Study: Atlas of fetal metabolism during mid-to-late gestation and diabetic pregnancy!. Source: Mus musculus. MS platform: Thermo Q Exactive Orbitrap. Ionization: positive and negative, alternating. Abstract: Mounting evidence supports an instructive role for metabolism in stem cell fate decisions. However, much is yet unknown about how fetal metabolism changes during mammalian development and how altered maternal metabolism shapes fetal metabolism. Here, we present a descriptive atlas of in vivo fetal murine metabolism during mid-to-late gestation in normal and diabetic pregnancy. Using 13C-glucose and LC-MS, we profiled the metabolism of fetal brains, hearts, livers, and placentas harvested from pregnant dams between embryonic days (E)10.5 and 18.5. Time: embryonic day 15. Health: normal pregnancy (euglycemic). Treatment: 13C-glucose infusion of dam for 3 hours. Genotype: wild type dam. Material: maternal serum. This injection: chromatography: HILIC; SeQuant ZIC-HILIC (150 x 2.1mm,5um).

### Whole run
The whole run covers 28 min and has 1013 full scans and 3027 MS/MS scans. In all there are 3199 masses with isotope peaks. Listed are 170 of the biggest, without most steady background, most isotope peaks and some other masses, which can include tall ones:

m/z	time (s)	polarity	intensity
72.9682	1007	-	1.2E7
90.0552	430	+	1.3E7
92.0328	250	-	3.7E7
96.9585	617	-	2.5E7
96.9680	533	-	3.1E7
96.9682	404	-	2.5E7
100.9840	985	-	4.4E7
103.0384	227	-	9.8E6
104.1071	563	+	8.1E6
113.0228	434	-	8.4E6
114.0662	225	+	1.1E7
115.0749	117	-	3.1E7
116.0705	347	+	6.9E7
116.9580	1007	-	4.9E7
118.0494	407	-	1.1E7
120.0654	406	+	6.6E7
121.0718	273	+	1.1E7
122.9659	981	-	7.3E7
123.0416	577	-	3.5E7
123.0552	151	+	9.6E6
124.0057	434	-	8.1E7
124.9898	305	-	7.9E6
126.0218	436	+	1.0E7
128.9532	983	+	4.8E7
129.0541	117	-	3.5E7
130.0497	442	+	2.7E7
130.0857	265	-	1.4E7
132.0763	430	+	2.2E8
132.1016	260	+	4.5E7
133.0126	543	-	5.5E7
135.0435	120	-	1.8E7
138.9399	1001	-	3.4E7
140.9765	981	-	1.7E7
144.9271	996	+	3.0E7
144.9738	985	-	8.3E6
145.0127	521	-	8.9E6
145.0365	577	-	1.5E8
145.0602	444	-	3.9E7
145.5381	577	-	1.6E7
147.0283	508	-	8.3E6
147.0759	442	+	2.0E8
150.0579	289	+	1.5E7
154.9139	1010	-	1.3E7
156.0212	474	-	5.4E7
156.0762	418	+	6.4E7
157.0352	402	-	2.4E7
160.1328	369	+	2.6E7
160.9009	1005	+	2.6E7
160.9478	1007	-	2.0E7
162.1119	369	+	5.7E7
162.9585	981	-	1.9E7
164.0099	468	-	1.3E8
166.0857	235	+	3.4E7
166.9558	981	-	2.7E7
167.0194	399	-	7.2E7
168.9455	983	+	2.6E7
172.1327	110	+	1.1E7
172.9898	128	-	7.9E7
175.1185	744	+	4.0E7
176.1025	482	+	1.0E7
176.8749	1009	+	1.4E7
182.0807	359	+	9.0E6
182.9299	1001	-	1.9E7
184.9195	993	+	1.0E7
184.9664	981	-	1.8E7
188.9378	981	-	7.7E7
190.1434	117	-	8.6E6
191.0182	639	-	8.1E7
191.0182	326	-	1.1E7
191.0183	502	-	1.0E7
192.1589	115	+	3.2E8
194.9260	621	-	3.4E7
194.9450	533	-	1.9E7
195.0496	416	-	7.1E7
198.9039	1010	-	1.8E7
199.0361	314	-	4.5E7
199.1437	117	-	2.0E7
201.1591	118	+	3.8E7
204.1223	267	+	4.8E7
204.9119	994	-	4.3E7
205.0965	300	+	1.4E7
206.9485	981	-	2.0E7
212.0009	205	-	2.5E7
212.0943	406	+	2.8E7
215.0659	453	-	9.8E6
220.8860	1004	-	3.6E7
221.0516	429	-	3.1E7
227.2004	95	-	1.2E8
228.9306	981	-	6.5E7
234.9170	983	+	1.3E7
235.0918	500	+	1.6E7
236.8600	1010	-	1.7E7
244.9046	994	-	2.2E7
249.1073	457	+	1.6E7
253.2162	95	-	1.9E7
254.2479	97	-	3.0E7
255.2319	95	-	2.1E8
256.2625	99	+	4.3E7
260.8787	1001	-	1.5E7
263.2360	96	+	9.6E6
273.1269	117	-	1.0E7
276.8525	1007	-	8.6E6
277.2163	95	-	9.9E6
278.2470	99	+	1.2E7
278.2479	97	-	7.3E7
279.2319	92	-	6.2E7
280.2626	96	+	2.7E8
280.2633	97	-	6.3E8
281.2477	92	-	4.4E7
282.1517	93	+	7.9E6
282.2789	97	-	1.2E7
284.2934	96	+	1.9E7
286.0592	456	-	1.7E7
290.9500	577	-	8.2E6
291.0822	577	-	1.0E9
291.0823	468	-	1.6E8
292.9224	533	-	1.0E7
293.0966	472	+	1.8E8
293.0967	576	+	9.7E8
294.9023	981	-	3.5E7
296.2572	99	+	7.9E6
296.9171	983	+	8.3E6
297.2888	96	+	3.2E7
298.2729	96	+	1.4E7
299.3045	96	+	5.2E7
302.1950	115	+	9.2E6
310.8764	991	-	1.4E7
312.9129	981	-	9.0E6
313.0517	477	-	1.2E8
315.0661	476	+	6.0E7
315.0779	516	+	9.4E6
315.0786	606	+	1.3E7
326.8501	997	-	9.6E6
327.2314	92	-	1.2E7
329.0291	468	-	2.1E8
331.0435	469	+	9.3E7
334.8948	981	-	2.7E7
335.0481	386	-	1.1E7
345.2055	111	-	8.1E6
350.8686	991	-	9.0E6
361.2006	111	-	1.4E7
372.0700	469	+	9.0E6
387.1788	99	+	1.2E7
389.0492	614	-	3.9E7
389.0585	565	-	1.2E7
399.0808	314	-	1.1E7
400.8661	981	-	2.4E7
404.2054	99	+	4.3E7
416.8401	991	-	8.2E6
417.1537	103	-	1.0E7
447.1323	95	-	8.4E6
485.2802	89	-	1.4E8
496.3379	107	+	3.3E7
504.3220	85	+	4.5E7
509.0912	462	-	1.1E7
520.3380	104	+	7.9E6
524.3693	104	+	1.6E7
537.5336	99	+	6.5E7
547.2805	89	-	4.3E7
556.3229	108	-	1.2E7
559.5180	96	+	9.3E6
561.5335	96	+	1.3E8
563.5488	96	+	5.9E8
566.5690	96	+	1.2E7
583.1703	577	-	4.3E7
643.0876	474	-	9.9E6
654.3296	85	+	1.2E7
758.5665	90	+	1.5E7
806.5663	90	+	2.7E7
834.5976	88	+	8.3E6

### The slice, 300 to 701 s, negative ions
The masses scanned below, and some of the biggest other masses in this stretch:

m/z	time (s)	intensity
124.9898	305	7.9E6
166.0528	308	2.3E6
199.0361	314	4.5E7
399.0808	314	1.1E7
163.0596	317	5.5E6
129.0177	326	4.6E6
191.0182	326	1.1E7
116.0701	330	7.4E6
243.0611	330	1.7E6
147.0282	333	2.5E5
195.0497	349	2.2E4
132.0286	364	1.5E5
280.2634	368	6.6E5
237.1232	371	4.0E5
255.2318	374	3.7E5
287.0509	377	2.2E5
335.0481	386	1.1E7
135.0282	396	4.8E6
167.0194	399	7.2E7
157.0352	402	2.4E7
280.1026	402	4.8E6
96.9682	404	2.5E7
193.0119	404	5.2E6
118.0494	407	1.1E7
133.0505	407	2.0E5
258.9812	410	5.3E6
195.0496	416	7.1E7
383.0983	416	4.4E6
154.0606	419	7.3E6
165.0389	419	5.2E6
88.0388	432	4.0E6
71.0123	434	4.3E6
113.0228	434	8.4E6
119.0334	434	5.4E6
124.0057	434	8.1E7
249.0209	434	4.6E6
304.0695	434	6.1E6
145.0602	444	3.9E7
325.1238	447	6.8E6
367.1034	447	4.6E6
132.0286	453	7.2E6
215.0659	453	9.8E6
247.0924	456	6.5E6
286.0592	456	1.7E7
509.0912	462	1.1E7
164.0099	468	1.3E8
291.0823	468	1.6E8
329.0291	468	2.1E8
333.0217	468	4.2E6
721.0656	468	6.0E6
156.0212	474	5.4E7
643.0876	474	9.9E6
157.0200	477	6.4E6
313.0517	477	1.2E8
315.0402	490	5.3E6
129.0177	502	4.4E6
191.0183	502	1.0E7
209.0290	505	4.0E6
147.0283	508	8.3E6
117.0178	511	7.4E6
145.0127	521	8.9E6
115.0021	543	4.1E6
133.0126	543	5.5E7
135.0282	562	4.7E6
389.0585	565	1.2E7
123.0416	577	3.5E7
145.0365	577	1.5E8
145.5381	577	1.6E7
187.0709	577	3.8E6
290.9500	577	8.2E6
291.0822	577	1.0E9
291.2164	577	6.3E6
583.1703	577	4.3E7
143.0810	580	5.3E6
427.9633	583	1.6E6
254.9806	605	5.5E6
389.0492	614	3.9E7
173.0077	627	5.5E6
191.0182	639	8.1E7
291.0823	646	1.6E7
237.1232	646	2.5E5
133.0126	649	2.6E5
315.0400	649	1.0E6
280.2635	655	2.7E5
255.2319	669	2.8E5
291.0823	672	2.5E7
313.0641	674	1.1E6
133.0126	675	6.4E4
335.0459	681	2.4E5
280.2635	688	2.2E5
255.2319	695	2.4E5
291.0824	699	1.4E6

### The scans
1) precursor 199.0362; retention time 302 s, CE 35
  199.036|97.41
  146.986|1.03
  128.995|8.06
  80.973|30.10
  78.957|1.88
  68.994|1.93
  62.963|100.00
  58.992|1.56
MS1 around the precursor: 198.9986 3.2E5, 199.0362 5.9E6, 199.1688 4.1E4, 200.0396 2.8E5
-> Best ion formula, uncertain: C5H12O6P-. Much of the strong signal is not assigned to this ion.

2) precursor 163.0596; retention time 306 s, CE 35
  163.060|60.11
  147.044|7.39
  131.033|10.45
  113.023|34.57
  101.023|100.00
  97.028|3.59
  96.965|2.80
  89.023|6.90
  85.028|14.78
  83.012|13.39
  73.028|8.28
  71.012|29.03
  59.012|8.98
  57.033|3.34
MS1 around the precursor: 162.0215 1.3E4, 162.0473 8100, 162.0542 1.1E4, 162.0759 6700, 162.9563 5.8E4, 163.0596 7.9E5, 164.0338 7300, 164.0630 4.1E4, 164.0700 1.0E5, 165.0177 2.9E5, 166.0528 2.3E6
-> Ion formula C6H11O5-; adduct and structure open. Much of the strong signal is not assigned to this ion.

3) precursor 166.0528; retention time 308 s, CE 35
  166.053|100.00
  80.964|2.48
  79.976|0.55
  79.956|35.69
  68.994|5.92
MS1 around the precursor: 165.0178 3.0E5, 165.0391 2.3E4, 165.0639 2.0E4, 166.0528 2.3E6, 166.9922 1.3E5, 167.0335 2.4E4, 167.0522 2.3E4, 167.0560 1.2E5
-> Likely inorganic or metal-containing ion. A better scan would help confirm this. (p = 0.78)

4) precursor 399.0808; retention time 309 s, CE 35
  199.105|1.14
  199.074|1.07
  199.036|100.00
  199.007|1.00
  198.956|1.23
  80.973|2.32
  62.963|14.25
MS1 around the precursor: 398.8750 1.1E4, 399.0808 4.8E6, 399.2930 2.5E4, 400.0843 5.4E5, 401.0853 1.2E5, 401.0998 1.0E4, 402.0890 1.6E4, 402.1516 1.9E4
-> Possibly a dimer of the ion at 199.036. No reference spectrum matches. Formula: undetermined.

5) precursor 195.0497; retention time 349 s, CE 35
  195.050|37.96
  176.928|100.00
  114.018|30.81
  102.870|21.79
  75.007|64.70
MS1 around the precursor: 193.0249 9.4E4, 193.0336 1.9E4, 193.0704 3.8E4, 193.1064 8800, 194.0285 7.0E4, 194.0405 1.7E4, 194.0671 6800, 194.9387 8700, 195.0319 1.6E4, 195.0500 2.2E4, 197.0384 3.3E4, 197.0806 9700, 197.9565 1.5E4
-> Best ion formula, uncertain: C6H11O7-. A better scan would help confirm this. Much of the strong signal is not assigned to this ion. The spectrum may be mixed.

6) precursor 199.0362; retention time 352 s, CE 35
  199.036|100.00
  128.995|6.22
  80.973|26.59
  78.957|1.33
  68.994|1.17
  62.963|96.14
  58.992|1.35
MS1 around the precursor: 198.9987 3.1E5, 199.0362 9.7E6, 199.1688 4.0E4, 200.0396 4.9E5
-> Best ion formula, uncertain: C5H12O6P-. Much of the strong signal is not assigned to this ion.

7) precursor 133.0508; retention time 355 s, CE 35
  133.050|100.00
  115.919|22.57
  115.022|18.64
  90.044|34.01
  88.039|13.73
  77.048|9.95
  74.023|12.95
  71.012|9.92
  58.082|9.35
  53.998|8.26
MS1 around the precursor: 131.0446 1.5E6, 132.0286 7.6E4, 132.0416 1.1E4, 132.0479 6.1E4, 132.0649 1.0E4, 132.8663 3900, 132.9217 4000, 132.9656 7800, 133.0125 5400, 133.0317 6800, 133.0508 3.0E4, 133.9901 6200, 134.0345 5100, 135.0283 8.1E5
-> Best ion formula, uncertain: C5H9O4-. A better scan would help confirm this.

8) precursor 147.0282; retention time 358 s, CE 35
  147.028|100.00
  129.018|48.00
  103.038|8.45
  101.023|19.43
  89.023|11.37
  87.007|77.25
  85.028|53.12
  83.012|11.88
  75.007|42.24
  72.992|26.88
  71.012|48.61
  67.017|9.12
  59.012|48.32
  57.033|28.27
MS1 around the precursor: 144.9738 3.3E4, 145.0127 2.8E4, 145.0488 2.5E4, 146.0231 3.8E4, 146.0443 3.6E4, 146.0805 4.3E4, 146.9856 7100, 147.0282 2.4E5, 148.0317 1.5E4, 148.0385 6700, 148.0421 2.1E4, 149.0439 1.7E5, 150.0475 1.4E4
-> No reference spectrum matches. Formula: undetermined. Precursor loses H2O to 129.018, CH2O2 to 101.023, C2H4O2 to 87.007, CH2O2 + H2O to 83.012.

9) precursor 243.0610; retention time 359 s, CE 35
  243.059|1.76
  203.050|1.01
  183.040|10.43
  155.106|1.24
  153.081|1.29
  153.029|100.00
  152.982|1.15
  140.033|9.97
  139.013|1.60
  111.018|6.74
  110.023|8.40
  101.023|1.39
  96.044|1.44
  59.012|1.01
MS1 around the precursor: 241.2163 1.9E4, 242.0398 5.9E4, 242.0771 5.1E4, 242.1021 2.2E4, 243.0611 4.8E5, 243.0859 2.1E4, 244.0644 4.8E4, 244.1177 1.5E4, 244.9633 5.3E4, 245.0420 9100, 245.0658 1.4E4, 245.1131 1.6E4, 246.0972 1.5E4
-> Ion formula C9H11N2O6-; adduct and structure open.

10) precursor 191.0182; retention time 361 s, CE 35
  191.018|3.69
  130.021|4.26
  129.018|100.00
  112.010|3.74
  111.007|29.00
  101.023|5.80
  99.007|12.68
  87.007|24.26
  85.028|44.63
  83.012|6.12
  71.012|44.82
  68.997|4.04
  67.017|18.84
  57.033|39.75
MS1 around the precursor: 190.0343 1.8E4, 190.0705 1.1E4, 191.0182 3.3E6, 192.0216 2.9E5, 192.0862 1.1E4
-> Ion formula C6H7O7-; adduct and structure open. Much of the strong signal is not assigned to this ion.

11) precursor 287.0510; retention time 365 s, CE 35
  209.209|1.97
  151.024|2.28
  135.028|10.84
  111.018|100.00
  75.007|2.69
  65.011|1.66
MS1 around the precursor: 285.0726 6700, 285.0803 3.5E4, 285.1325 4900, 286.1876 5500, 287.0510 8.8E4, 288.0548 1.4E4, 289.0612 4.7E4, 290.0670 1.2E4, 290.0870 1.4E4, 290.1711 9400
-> Best ion formula, uncertain: C10H11N2O8-. A better scan would help confirm this.

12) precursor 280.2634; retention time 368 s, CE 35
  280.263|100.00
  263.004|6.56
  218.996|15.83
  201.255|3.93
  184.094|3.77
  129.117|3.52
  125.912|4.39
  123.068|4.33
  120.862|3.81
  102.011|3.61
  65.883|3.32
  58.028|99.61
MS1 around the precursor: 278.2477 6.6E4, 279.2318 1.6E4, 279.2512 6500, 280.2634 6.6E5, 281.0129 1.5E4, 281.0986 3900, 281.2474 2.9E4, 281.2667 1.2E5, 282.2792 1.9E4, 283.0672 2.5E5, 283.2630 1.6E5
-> Best ion formula, uncertain: C18H34NO-. Much of the strong signal is not assigned to this ion.

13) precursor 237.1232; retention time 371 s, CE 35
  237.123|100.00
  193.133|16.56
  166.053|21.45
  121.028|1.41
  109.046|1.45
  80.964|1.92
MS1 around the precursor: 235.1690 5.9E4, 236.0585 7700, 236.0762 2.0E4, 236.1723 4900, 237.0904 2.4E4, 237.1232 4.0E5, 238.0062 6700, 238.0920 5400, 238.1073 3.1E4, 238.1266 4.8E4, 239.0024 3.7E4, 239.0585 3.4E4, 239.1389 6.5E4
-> Fragments: 193.133 C11H17N2O-, 121.028 C7H5O2-. Best ion formula, uncertain: C12H17N2O3-.

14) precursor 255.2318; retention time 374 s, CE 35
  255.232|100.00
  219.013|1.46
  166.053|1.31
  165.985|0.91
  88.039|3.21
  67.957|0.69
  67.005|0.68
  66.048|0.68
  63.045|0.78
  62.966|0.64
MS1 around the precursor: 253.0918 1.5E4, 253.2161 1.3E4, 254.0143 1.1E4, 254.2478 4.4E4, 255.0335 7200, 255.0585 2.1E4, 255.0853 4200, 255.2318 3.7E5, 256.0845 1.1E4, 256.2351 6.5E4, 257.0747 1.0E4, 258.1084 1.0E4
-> Best ion formula, uncertain: C16H31O2-.

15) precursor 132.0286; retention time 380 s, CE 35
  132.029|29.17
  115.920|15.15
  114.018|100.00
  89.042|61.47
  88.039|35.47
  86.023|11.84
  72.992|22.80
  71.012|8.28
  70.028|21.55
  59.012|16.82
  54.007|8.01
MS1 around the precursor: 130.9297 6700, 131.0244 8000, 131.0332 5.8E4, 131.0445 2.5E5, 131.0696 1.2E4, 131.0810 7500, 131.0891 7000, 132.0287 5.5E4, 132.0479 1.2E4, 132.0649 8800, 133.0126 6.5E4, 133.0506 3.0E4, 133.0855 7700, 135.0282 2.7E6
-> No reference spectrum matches. Formula: undetermined. Precursor loses H2O to 114.018, CO2 to 88.039, CH2O2 to 86.023.

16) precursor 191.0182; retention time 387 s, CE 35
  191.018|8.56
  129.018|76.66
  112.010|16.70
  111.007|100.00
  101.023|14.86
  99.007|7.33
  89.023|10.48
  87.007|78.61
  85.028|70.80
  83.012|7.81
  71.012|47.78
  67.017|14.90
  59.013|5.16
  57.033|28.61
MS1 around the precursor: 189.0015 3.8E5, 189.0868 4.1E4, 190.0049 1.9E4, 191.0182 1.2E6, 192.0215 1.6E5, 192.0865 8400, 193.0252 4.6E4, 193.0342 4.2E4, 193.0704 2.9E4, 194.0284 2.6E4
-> Best ion formula, uncertain: C6H7O7-. A better scan would help confirm this. Much of the strong signal is not assigned to this ion.

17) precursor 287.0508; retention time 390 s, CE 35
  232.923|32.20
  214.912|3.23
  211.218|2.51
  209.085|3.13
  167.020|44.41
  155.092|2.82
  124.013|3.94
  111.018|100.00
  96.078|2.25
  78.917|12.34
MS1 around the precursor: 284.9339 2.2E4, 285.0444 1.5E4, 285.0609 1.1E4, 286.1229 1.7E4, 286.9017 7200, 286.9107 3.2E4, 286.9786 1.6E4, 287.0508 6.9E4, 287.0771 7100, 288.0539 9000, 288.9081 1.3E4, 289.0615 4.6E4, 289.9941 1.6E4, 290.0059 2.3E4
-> Best ion formula, uncertain: C10H11N2O8-. A better scan would help confirm this.

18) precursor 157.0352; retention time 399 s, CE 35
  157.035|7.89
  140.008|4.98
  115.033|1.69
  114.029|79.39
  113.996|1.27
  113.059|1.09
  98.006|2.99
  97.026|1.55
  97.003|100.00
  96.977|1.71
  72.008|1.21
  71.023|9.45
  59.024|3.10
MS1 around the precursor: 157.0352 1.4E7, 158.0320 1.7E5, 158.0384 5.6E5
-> Best ion formula, uncertain: C4H5N4O3-. The call may need more than this one scan. Much of the strong signal is not assigned to this ion.

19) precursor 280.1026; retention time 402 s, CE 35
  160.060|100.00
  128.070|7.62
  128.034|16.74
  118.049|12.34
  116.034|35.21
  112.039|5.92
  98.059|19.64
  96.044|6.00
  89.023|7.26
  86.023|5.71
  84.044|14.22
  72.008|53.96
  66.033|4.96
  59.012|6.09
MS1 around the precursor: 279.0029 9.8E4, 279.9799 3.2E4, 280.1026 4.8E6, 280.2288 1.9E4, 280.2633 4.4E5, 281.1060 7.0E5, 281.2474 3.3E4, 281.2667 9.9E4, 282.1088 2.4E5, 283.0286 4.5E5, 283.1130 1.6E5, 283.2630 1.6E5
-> Ion C10H18NO8-, likely [M-H]- of C10H19NO8; structure open.

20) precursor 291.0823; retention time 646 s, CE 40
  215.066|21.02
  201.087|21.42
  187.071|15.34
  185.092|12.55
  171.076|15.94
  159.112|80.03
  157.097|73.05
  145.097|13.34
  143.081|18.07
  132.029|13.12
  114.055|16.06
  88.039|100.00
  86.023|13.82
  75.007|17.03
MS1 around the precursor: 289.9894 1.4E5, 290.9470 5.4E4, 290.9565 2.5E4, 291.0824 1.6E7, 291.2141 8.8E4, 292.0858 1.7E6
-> Best structure, with high confidence: EDTA, O=C(O)CN(CCN(CC(=O)O)CC(=O)O)CC(=O)O (C10H16N2O8, [M-H]-).

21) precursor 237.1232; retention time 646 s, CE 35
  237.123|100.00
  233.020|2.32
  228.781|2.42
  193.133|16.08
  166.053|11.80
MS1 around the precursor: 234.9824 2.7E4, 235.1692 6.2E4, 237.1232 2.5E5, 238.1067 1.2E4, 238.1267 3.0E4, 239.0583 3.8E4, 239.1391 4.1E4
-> Best ion formula, uncertain: C12H17N2O3-.

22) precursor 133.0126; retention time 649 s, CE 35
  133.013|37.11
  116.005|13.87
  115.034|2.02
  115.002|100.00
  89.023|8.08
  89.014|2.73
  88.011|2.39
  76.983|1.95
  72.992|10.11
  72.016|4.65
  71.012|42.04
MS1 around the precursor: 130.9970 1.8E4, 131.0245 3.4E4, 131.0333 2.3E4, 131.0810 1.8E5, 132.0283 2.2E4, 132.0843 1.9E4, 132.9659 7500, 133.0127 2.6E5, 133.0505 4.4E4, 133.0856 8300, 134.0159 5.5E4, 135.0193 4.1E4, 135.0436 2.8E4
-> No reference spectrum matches. Formula: undetermined. Precursor loses H2O to 115.002, C2H4O2 to 72.992.

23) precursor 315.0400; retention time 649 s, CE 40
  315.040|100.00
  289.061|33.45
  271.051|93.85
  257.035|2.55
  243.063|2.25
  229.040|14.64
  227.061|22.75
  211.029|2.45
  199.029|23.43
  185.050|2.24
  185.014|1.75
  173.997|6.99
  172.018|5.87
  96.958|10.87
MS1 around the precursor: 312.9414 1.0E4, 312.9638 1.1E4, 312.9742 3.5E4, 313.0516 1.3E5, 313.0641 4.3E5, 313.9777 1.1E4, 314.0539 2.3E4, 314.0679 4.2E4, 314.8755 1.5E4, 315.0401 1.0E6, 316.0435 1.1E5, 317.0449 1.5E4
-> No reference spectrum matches. Formula: undetermined. Precursor loses CO2 to 271.051, C3H2O3 to 229.040.

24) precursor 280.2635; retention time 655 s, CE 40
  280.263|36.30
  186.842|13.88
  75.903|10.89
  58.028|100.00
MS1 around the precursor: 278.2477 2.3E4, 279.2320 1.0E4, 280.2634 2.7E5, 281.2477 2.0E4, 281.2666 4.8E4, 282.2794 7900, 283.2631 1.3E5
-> Best ion formula, uncertain: C18H34NO-.

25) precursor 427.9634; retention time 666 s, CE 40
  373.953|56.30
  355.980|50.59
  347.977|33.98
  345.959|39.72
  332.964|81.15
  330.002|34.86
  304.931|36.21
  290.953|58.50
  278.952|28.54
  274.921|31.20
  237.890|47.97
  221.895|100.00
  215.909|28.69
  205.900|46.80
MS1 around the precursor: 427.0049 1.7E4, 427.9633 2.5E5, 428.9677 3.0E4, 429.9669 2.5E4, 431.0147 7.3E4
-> Likely inorganic or metal-containing ion. (p = 0.80)

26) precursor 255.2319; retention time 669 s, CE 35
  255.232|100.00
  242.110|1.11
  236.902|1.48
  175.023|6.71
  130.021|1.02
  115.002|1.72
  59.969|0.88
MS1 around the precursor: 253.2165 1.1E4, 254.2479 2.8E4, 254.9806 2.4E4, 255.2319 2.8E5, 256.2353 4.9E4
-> Ion C16H31O2-, likely [M-H]- of C16H32O2; structure open.

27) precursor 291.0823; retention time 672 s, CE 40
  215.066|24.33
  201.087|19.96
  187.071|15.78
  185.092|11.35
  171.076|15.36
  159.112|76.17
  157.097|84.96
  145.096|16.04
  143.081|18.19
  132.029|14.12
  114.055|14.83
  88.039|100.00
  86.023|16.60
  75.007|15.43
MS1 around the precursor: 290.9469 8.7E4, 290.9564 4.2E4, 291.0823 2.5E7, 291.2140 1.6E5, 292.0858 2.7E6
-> Best structure, with high confidence: EDTA, O=C(O)CN(CCN(CC(=O)O)CC(=O)O)CC(=O)O (C10H16N2O8, [M-H]-).

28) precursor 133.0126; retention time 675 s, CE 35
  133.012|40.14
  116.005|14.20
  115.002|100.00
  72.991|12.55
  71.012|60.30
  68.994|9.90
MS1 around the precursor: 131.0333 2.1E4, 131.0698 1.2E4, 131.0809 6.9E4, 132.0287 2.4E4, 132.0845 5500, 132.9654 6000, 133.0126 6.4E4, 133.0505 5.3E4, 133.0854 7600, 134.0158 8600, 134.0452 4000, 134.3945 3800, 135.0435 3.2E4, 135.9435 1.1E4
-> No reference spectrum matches. Formula: undetermined. Precursor loses H2O to 115.002. The spectrum may be mixed.

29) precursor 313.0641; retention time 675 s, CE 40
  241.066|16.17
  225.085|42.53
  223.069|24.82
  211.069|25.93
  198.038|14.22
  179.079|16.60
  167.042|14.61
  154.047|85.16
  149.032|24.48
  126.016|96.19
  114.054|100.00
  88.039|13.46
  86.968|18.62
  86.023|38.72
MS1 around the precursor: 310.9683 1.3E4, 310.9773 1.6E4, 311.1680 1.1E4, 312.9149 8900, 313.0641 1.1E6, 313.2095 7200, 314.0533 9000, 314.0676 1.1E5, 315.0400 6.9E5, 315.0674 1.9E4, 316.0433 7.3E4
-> Likely EDTA, O=C(O)CN(CCN(CC(=O)O)CC(=O)O)CC(=O)O (C10H16N2O8, [M+Na-2H]-). (p = 0.85) Likely class: Carboxylic acids and derivatives. Another ion of the same compound would help confirm this.

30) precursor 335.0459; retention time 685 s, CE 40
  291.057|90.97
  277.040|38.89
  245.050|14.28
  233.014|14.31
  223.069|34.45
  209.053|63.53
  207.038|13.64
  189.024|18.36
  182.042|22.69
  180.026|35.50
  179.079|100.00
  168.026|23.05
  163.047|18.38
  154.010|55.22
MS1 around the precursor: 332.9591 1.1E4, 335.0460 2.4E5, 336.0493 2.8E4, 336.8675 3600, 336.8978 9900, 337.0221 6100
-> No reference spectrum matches. Candidate ion formulas, none certain: C9H11N4O10-, score 0.19. Precursor loses CO2 to 291.057.

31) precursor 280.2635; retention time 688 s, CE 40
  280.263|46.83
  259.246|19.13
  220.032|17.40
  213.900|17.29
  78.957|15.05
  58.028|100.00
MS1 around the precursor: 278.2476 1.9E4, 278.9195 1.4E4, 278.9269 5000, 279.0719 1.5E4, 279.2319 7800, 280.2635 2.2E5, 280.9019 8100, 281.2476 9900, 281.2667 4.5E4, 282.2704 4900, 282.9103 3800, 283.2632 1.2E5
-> Ion C18H34NO-, likely [M-H]- of C18H35NO; structure open.

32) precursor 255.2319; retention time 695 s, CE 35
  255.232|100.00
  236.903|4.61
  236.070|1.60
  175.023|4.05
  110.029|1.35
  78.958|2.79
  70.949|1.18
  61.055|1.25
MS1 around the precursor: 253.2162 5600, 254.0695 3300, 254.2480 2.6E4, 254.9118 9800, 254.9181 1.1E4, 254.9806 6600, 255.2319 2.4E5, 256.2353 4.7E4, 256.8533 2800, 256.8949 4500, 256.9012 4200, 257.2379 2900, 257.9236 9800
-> Ion C16H31O2-, likely [M-H]- of C16H32O2; structure open.

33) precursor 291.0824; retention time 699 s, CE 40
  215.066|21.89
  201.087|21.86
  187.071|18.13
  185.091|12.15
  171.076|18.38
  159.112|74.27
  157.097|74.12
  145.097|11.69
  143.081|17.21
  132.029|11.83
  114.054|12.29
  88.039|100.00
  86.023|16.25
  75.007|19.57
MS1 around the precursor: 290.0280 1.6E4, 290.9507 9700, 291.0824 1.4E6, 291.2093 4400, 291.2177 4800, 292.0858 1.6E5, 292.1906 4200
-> Best structure, with high confidence: EDTA, O=C(O)CN(CCN(CC(=O)O)CC(=O)O)CC(=O)O (C10H16N2O8, [M-H]-).

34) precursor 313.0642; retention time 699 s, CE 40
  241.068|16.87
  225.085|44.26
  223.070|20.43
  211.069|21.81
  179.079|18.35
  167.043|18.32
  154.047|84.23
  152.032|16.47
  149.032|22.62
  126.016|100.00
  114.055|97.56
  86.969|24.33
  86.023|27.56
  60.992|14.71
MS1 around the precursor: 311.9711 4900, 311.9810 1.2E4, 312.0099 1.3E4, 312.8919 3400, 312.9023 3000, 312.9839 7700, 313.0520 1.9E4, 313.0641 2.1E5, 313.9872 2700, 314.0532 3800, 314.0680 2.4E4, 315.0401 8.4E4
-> Ion formula C10H14N2NaO8-; adduct and structure open. Another ion of the same compound would help confirm this.

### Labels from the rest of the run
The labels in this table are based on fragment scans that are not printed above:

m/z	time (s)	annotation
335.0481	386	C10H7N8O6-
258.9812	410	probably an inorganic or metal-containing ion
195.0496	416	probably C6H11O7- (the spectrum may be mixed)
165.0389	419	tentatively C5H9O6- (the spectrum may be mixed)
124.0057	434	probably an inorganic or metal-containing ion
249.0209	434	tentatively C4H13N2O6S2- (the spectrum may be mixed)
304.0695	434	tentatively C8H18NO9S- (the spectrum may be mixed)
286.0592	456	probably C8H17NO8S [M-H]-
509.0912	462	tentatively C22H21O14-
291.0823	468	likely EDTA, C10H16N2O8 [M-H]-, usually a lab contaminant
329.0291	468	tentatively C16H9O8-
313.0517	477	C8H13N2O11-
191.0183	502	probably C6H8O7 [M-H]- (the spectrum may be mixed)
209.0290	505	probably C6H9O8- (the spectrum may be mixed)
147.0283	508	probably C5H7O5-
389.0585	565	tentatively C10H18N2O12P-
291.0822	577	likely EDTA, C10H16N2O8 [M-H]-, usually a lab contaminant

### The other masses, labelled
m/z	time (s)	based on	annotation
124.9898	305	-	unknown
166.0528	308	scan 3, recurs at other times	probably an inorganic or metal-containing ion (perhaps background, or a peak's tail)
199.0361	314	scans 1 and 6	tentatively C5H12O6P- (the spectrum may be mixed)
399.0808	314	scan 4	unknown
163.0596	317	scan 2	probably C6H11O5- (the spectrum may be mixed)
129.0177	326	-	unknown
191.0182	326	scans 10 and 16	probably C6H7O7- (the spectrum may be mixed)
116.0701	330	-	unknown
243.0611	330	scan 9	probably C9H11N2O6-
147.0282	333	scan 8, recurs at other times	unknown (perhaps background, or a peak's tail)
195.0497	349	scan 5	tentatively C6H11O7- (the spectrum may be mixed)
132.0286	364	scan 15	unknown
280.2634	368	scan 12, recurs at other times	tentatively C18H34NO- (the spectrum may be mixed) (perhaps background, or a peak's tail)
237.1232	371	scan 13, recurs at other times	tentatively C12H17N2O3- (perhaps background, or a peak's tail)
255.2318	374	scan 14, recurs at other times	tentatively C16H31O2- (perhaps background, or a peak's tail)
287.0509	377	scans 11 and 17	tentatively C10H11N2O8-
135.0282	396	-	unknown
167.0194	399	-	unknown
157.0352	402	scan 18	tentatively C4H5N4O3- (the spectrum may be mixed)
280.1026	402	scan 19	probably C10H19NO8 [M-H]-
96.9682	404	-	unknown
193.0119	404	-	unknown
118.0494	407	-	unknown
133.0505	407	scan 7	tentatively C5H9O4-
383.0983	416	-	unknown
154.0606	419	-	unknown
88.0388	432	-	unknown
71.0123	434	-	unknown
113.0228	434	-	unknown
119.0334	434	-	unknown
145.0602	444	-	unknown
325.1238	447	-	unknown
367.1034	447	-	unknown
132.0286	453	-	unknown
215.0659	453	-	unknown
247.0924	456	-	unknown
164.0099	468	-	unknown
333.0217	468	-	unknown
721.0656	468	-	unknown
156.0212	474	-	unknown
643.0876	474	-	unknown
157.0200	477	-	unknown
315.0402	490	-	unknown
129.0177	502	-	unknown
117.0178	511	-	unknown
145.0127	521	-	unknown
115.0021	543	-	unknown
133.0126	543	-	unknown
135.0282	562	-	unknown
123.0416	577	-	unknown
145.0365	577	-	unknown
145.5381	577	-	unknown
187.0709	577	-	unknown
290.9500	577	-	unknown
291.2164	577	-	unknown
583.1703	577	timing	probably [2M-H]- of the molecule that gives 291.0822 (likely EDTA), usually a lab contaminant
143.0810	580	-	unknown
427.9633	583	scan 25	probably an inorganic or metal-containing ion
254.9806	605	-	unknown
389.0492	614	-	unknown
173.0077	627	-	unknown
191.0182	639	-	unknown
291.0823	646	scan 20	likely EDTA, C10H16N2O8 [M-H]-, usually a lab contaminant
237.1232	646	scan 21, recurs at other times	tentatively C12H17N2O3- (perhaps background, or a peak's tail)
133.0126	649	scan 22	unknown
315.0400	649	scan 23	unknown
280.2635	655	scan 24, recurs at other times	tentatively C18H34NO- (perhaps background, or a peak's tail)
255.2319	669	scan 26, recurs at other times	probably C16H32O2 [M-H]- (perhaps background, or a peak's tail)
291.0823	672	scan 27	likely EDTA, C10H16N2O8 [M-H]-, usually a lab contaminant
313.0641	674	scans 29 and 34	likely EDTA, C10H16N2O8 [M+Na-2H]-, usually a lab contaminant
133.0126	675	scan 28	unknown
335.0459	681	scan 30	unknown
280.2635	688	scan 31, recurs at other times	probably C18H35NO [M-H]- (perhaps background, or a peak's tail)
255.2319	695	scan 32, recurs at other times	probably C16H32O2 [M-H]- (perhaps background, or a peak's tail)
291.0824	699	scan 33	likely EDTA, C10H16N2O8 [M-H]-, usually a lab contaminant

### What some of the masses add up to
- At 577 s, 2 masses probably come from one molecule, likely EDTA (C10H16N2O8), usually a lab contaminant: 291.0822 [M-H]- and 583.1703 [2M-H]-.